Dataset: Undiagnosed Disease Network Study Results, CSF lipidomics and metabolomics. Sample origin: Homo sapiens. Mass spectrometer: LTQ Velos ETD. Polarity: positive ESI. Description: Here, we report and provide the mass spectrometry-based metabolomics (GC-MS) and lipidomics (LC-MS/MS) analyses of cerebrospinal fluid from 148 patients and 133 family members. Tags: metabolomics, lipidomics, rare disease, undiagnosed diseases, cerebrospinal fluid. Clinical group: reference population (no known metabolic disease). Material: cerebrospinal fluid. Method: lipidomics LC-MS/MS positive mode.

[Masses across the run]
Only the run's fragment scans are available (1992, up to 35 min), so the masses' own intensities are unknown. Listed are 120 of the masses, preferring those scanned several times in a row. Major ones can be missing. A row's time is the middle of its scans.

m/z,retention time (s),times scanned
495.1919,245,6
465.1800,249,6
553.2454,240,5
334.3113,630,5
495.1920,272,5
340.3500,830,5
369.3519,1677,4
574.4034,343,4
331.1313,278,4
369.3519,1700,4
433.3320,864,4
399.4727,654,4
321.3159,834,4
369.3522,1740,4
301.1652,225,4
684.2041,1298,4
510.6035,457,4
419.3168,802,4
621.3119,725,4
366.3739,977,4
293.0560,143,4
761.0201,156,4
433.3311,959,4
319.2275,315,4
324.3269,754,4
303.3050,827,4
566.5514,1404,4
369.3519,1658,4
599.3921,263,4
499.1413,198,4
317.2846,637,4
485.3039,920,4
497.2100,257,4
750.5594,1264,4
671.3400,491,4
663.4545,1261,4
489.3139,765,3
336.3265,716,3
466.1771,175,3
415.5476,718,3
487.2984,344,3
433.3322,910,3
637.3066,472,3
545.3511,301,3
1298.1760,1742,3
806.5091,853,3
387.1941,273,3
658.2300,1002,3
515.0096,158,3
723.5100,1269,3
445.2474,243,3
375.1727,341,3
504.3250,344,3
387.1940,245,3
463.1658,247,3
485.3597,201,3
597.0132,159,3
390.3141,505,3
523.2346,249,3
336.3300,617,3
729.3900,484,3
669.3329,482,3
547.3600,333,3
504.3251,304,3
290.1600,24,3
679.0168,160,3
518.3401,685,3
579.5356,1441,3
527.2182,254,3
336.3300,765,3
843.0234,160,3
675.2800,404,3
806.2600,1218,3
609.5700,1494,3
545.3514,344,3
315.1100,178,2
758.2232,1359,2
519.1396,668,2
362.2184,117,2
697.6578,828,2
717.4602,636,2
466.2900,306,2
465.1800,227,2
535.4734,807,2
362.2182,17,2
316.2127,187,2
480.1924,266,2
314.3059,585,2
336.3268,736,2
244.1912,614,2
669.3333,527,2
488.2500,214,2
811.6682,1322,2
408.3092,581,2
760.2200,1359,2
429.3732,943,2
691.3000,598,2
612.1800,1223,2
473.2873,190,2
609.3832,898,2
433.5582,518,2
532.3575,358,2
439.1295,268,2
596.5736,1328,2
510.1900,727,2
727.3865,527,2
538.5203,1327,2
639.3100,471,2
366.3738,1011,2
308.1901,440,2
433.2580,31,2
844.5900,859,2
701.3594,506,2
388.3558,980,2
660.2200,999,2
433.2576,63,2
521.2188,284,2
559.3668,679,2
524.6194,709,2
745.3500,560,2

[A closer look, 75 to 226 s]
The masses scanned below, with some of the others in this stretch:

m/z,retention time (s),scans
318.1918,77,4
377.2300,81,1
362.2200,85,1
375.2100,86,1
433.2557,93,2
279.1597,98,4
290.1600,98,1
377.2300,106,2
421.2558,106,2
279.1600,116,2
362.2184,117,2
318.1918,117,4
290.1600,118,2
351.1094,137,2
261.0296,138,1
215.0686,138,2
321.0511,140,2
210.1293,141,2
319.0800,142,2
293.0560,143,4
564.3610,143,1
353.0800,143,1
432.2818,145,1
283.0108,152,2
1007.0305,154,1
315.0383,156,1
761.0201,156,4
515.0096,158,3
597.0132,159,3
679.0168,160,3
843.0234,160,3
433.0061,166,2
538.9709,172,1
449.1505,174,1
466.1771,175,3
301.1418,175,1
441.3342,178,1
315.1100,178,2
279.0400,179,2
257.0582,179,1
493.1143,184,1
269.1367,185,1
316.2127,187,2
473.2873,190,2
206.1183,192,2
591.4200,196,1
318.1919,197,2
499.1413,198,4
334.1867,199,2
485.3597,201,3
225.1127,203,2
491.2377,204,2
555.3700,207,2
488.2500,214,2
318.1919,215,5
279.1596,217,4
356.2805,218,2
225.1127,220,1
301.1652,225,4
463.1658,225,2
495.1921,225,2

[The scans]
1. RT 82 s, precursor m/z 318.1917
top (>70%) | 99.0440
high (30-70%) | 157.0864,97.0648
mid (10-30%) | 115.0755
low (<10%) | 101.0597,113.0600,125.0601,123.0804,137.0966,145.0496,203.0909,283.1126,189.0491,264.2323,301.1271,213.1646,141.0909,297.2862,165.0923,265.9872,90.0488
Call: Likely formula C15H24O6 ([M+NH4]+, ion C15H28NO6+). Confidence 0.92.
Annotated peaks:
- 97.0648 C6H9O+
- 99.0440 C5H7O2+
- 101.0597 C5H9O2+
- 113.0600 C6H9O2+
- 115.0755 C6H11O2+
- 123.0804 C8H11O+
- 125.0601 C7H9O2+
- 137.0966 C9H13O+
- 145.0496 C6H9O4+
- 157.0864 C8H13O3+

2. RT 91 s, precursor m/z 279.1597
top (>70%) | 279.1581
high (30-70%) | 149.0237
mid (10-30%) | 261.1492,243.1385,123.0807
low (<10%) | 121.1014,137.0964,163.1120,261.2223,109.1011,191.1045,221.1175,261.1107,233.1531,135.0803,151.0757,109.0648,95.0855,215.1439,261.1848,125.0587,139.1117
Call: Likely formula C16H22O4 ([M+H]+, ion C16H23O4+). Confidence 0.85.
Annotated peaks:
- 95.0855 C7H11+
- 109.0648 C7H9O+
- 109.1011 C8H13+
- 121.1014 C9H13+
- 123.0807 C8H11O+
- 135.0803 C9H11O+
- 137.0964 C9H13O+
- 139.1117 C9H15O+
- 149.0237 C8H5O3+
- 151.0757 C9H11O2+
- 163.1120 C11H15O+
- 215.1439 C15H19O+ loss of CH2O2 + H2O
- 221.1175 C13H17O3+ loss of C3H6O
- 243.1385 C16H19O2+ loss of 2 H2O
- 261.1492 C16H21O3+ loss of H2O
- 279.1581 C16H23O4+ (precursor)
Chance of each structure for C16H22O4 [M+H]+:
- Dibutyl phthalate, CCCCOC(=O)c1ccccc1C(=O)OCCCC (12%)
- Octyl hydrogen phthalate, CCCCCCCCOC(=O)c1ccccc1C(=O)O (4%)
- not listed (84%)

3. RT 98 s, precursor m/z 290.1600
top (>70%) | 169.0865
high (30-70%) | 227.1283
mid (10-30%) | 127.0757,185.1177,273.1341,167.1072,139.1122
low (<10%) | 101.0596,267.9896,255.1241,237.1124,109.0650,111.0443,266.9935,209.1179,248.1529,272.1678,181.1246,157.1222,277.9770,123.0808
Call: The ion is C13H24NO6+. Confidence 0.99.
Annotated peaks:
- 101.0596 C5H9O2+
- 109.0650 C7H9O+
- 111.0443 C6H7O2+
- 127.0757 C7H11O2+
- 139.1122 C9H15O+
- 167.1072 C10H15O2+
- 169.0865 C9H13O3+
- 185.1177 C10H17O3+
- 209.1179 C12H17O3+
- 227.1283 C12H19O4+ loss of CH5NO2
- 237.1124 C13H17O4+ loss of 2 H2O + NH3
- 255.1241 C13H19O5+ loss of H2O + NH3
- 273.1341 C13H21O6+ loss of NH3

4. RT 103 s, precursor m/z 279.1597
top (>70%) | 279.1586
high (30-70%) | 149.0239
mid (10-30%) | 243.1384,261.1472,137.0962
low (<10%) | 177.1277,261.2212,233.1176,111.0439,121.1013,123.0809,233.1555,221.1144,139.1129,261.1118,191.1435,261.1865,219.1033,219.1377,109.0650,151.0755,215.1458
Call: Likely formula C16H22O4 ([M+H]+, ion C16H23O4+). Confidence 1.00.
Annotated peaks:
- 109.0650 C7H9O+
- 111.0439 C6H7O2+
- 121.1013 C9H13+
- 123.0809 C8H11O+
- 137.0962 C9H13O+
- 139.1129 C9H15O+
- 149.0239 C8H5O3+
- 151.0755 C9H11O2+
- 177.1277 C12H17O+
- 191.1435 C13H19O+ loss of C3H4O3
- 219.1377 C14H19O2+ loss of C2H4O2
- 233.1176 C14H17O3+ loss of C2H6O
- 243.1384 C16H19O2+ loss of 2 H2O
- 279.1586 C16H23O4+ (precursor)
Chance of each structure for C16H22O4 [M+H]+:
- Dibutyl phthalate, CCCCOC(=O)c1ccccc1C(=O)OCCCC (12%)
- Octyl hydrogen phthalate, CCCCCCCCOC(=O)c1ccccc1C(=O)O (4%)
- not listed (84%)

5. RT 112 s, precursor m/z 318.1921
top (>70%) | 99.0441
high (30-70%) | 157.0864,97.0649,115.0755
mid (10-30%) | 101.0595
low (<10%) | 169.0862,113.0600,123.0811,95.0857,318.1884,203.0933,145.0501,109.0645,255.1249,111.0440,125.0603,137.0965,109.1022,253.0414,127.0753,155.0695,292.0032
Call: Likely formula C15H24O6 ([M+NH4]+, ion C15H28NO6+). Confidence 0.93.
Annotated peaks:
- 95.0857 C7H11+
- 97.0649 C6H9O+
- 99.0441 C5H7O2+
- 101.0595 C5H9O2+
- 109.0645 C7H9O+
- 111.0440 C6H7O2+
- 113.0600 C6H9O2+
- 115.0755 C6H11O2+
- 123.0811 C8H11O+
- 145.0501 C6H9O4+
- 157.0864 C8H13O3+
- 169.0862 C9H13O3+
- 318.1884 C15H28NO6+ (precursor)

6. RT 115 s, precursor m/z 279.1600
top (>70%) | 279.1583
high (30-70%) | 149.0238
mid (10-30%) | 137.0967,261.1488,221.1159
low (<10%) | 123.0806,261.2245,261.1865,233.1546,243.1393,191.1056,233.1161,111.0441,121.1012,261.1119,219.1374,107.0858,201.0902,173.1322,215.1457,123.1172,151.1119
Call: The ion is C16H23O4+. Confidence 0.99.
Annotated peaks:
- 107.0858 C8H11+
- 111.0441 C6H7O2+
- 121.1012 C9H13+
- 123.0806 C8H11O+
- 123.1172 C9H15+
- 137.0967 C9H13O+
- 149.0238 C8H5O3+
- 151.1119 C10H15O+
- 173.1322 C13H17+
- 233.1546 C15H21O2+ loss of CH2O2
- 243.1393 C16H19O2+ loss of 2 H2O
- 261.1488 C16H21O3+ loss of H2O
- 279.1583 C16H23O4+ (precursor)

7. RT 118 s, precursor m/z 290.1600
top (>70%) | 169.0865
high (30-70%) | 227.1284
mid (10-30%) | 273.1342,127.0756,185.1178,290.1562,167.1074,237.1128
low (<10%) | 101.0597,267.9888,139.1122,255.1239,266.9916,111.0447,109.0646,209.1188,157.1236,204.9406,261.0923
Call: The ion is C13H24NO6+. Confidence 0.99.
Annotated peaks:
- 101.0597 C5H9O2+
- 111.0447 C6H7O2+
- 127.0756 C7H11O2+
- 139.1122 C9H15O+
- 167.1074 C10H15O2+
- 169.0865 C9H13O3+
- 185.1178 C10H17O3+
- 227.1284 C12H19O4+ loss of CH5NO2
- 237.1128 C13H17O4+ loss of 2 H2O + NH3
- 255.1239 C13H19O5+ loss of H2O + NH3
- 273.1342 C13H21O6+ loss of NH3

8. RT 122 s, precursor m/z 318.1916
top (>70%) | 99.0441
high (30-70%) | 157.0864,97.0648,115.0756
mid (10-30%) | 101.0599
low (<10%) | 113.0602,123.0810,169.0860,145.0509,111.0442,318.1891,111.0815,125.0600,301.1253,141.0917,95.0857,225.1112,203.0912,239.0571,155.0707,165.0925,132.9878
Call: Likely formula C15H24O6 ([M+NH4]+, ion C15H28NO6+). Confidence 0.92.
Annotated peaks:
- 97.0648 C6H9O+
- 99.0441 C5H7O2+
- 101.0599 C5H9O2+
- 111.0442 C6H7O2+
- 111.0815 C7H11O+
- 113.0602 C6H9O2+
- 115.0756 C6H11O2+
- 123.0810 C8H11O+
- 125.0600 C7H9O2+
- 145.0509 C6H9O4+
- 157.0864 C8H13O3+
- 169.0860 C9H13O3+
- 318.1891 C15H28NO6+ (precursor)

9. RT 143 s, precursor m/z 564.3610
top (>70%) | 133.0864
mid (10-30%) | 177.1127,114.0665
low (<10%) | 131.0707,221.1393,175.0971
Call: dodecaethylene glycol, OCCOCCOCCOCCOCCOCCOCCOCCOCCOCCOCCOCCO; C24H50O13, [M+NH4]+. No standard was run. Confidence 0.92. Class: Organooxygen compounds.
Annotated peaks:
- 131.0707 C6H11O3+
- 133.0864 C6H13O3+ (*CCOCCOCCO)
- 175.0971 C8H15O4+
- 177.1127 C8H17O4+ (*CCOCCOCCOCCO)
- 221.1393 C10H21O5+ (*CCOCCOCCOCCOCCO)
Chance of each structure for C24H50O13 [M+NH4]+:
- dodecaethylene glycol, OCCOCCOCCOCCOCCOCCOCCOCCOCCOCCOCCOCCO (92%)
- not listed (8%)

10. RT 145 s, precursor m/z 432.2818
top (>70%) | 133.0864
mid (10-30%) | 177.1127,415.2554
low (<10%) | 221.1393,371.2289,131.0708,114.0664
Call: Nonaethylene glycol, OCCOCCOCCOCCOCCOCCOCCOCCOCCO; C18H38O10, [M+NH4]+. No standard was run. Confidence 0.92. Class: Organooxygen compounds.
Annotated peaks:
- 133.0864 C6H13O3+ (*CCOCCOCCO)
- 177.1127 C8H17O4+ (*CCOCCOCCOCCO)
- 415.2554 C18H39O10+ loss of NH3
Chance of each structure for C18H38O10 [M+NH4]+:
- Nonaethylene glycol, OCCOCCOCCOCCOCCOCCOCCOCCOCCO (92%)
- not listed (8%)

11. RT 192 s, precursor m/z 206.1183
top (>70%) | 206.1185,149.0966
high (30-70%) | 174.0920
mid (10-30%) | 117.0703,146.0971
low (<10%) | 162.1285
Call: The ion is C12H16NO2+. Confidence 0.99.
Annotated peaks:
- 117.0703 C9H9+ loss of C3H7NO2
- 146.0971 C10H12N+ loss of C2H4O2
- 149.0966 C10H13O+ loss of C2H3NO
- 162.1285 C11H16N+ loss of CO2
- 174.0920 C11H12NO+ loss of CH4O
- 206.1185 C12H16NO2+ (precursor)

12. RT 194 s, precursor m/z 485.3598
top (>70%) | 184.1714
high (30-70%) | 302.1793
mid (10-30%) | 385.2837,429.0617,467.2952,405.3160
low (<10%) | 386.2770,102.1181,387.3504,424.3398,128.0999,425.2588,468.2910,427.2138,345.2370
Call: Tentative composition C26H49N2O6+. This scan alone may not settle the call.

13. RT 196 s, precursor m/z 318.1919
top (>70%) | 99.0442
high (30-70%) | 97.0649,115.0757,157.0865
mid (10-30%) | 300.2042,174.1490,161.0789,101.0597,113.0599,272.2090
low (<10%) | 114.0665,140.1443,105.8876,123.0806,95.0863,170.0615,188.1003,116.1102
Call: Tentative composition C15H28NO6+. Confidence 0.68.
Annotated peaks:
- 95.0863 C7H11+
- 97.0649 C6H9O+
- 99.0442 C5H7O2+
- 101.0597 C5H9O2+
- 113.0599 C6H9O2+
- 115.0757 C6H11O2+
- 123.0806 C8H11O+
- 157.0865 C8H13O3+
- 170.0615 C11H8NO+
- 174.1490 C9H20NO2+

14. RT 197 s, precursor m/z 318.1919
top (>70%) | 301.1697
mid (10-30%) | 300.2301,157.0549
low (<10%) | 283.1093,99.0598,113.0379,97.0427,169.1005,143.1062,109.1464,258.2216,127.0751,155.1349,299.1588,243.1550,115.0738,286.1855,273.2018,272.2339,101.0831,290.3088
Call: The ion is C15H28NO6+. This scan alone may not settle the call.

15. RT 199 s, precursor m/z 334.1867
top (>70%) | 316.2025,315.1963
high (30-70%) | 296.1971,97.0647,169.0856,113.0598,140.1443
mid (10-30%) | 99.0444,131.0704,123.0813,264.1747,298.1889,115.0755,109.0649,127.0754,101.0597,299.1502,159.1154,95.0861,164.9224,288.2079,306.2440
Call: Tentative composition C15H28NO7+. This spectrum alone may not be enough to confirm it. Confidence 0.82.
Annotated peaks:
- 95.0861 C7H11+
- 97.0647 C6H9O+
- 99.0444 C5H7O2+
- 101.0597 C5H9O2+
- 109.0649 C7H9O+
- 113.0598 C6H9O2+
- 115.0755 C6H11O2+
- 123.0813 C8H11O+
- 127.0754 C7H11O2+
- 131.0704 C6H11O3+
- 169.0856 C9H13O3+
- 299.1502 C15H23O6+ loss of H2O + NH3

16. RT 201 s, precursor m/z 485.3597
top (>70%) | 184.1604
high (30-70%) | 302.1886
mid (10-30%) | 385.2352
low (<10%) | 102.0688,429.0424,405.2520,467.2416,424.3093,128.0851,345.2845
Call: The ion is C26H49N2O6+. This scan alone may not settle the call. Some main peaks are unassigned, so the spectrum may be mixed.

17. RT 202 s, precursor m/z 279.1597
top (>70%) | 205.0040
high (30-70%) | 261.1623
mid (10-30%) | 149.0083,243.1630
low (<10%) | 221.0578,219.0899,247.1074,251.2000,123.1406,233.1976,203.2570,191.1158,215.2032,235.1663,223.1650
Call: The ion is C16H23O4+. This scan alone may not settle the call. Some main peaks are unassigned, so the spectrum may be mixed.

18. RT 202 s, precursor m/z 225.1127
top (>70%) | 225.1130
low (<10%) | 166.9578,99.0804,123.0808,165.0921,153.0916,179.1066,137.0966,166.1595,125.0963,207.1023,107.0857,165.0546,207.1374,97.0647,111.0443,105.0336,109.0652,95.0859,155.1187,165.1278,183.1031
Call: Likely formula C12H16O4 ([M+H]+, ion C12H17O4+). Confidence 0.93.
Annotated peaks:
- 95.0859 C7H11+
- 97.0647 C6H9O+
- 99.0804 C6H11O+
- 105.0336 C7H5O+
- 107.0857 C8H11+
- 109.0652 C7H9O+
- 111.0443 C6H7O2+
- 123.0808 C8H11O+
- 125.0963 C8H13O+
- 137.0966 C9H13O+ loss of C3H4O3
- 153.0916 C9H13O2+ loss of C3H4O2
- 165.0546 C9H9O3+ loss of C3H8O
- 165.0921 C10H13O2+ loss of C2H4O2
- 179.1066 C11H15O2+ loss of CH2O2
- 183.1031 C10H15O3+ loss of C2H2O
- 207.1023 C12H15O3+ loss of H2O
- 225.1130 C12H17O4+ (precursor)

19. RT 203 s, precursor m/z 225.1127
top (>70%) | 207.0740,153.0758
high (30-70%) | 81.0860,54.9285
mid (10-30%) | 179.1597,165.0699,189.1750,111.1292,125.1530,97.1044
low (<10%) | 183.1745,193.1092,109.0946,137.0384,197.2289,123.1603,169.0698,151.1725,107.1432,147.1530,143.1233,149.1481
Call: The ion is C12H17O4+. This scan alone may not settle the call. Some main peaks are unassigned, so the spectrum may be mixed.

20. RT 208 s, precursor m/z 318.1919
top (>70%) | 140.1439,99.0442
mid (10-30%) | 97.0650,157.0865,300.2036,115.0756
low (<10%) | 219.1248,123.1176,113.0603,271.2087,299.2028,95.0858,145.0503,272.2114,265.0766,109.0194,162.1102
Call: The ion is C15H28NO6+. This scan alone may not settle the call. Confidence 0.97.
Annotated peaks:
- 95.0858 C7H11+
- 97.0650 C6H9O+
- 99.0442 C5H7O2+
- 113.0603 C6H9O2+
- 115.0756 C6H11O2+
- 123.1176 C9H15+
- 145.0503 C6H9O4+
- 157.0865 C8H13O3+

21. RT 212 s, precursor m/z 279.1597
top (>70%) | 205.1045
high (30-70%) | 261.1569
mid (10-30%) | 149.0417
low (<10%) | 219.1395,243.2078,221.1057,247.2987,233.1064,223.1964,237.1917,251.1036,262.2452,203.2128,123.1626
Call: Tentative composition C16H23O4+. This scan alone may not settle the call. Some main peaks are unassigned, so the spectrum may be mixed.

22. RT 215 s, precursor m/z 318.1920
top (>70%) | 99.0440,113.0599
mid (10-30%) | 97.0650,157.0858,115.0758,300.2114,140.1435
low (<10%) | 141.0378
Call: Likely formula C15H24O6 ([M+NH4]+, ion C15H28NO6+). Confidence 0.87.
Annotated peaks:
- 97.0650 C6H9O+
- 99.0440 C5H7O2+
- 113.0599 C6H9O2+
- 115.0758 C6H11O2+
- 157.0858 C8H13O3+

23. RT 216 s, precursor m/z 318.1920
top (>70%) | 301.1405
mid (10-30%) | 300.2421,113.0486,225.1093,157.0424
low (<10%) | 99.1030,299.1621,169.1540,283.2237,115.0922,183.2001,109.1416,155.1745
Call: Tentative composition C15H28NO6+. This scan alone may not settle the call. Some main peaks are unassigned, so the spectrum may be mixed.

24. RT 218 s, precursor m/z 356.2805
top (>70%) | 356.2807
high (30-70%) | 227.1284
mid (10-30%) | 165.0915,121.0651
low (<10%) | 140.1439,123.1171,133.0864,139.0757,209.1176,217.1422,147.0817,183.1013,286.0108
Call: The ion is C20H38NO4+. Confidence 1.00.
Annotated peaks:
- 121.0651 C8H9O+
- 123.1171 C9H15+
- 139.0757 C8H11O2+
- 165.0915 C10H13O2+
- 227.1284 C12H19O4+
- 356.2807 C20H38NO4+ (precursor)

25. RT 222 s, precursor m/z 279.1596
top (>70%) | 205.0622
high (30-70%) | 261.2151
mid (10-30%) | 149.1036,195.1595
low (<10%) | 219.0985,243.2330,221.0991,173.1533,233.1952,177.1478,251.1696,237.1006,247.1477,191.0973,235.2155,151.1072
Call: Tentative composition C16H23O4+. This scan alone may not settle the call. Some main peaks are unassigned, so the spectrum may be mixed.

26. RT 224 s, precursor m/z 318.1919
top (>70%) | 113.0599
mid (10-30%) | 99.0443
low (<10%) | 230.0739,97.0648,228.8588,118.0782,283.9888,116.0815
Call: Likely formula C15H24O6 ([M+NH4]+, ion C15H28NO6+). This scan alone may not settle the call. Confidence 0.87.
Annotated peaks:
- 97.0648 C6H9O+
- 99.0443 C5H7O2+
- 113.0599 C6H9O2+

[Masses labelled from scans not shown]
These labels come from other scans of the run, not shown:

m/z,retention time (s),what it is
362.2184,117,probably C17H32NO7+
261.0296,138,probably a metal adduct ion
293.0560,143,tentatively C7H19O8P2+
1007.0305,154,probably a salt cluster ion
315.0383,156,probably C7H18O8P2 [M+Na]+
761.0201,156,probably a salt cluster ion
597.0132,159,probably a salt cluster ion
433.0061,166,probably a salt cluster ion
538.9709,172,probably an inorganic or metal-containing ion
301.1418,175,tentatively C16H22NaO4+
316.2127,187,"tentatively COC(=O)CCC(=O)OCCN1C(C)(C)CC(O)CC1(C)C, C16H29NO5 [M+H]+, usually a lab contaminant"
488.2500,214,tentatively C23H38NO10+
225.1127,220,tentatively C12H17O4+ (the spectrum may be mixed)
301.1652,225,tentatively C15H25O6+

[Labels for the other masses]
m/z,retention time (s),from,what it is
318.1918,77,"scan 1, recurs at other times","probably C15H24O6 [M+NH4]+ (perhaps background, or a peak's tail)"
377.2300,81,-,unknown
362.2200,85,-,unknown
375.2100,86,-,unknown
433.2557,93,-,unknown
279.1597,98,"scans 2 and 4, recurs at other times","probably C16H22O4 [M+H]+ (perhaps background, or a peak's tail)"
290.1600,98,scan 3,C13H24NO6+
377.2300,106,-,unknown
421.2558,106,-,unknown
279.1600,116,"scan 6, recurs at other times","C16H23O4+ (perhaps background, or a peak's tail)"
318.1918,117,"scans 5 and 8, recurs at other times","probably C15H24O6 [M+NH4]+ (perhaps background, or a peak's tail)"
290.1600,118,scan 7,C13H24NO6+
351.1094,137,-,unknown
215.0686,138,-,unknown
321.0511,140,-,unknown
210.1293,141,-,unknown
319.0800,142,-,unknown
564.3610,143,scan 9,"dodecaethylene glycol, C24H50O13 [M+NH4]+, usually a lab contaminant"
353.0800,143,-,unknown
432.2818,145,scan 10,"Nonaethylene glycol, C18H38O10 [M+NH4]+, usually a lab contaminant"
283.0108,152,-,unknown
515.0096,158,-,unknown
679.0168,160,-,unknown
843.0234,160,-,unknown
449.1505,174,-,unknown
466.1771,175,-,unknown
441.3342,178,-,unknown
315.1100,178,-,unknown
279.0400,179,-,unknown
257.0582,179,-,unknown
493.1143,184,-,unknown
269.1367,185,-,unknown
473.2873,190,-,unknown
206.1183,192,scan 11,C12H16NO2+
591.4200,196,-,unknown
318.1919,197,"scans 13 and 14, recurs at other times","tentatively C15H28NO6+ (perhaps background, or a peak's tail)"
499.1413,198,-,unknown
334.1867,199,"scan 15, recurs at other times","tentatively C15H28NO7+ (perhaps background, or a peak's tail)"
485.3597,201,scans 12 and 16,tentatively C26H49N2O6+
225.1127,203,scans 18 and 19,probably C12H16O4 [M+H]+
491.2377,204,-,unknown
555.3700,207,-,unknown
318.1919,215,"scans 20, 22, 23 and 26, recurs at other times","probably C15H24O6 [M+NH4]+ (perhaps background, or a peak's tail)"
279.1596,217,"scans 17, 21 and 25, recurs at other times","probably C16H23O4+ (the spectrum may be mixed) (perhaps background, or a peak's tail)"
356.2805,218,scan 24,C20H38NO4+
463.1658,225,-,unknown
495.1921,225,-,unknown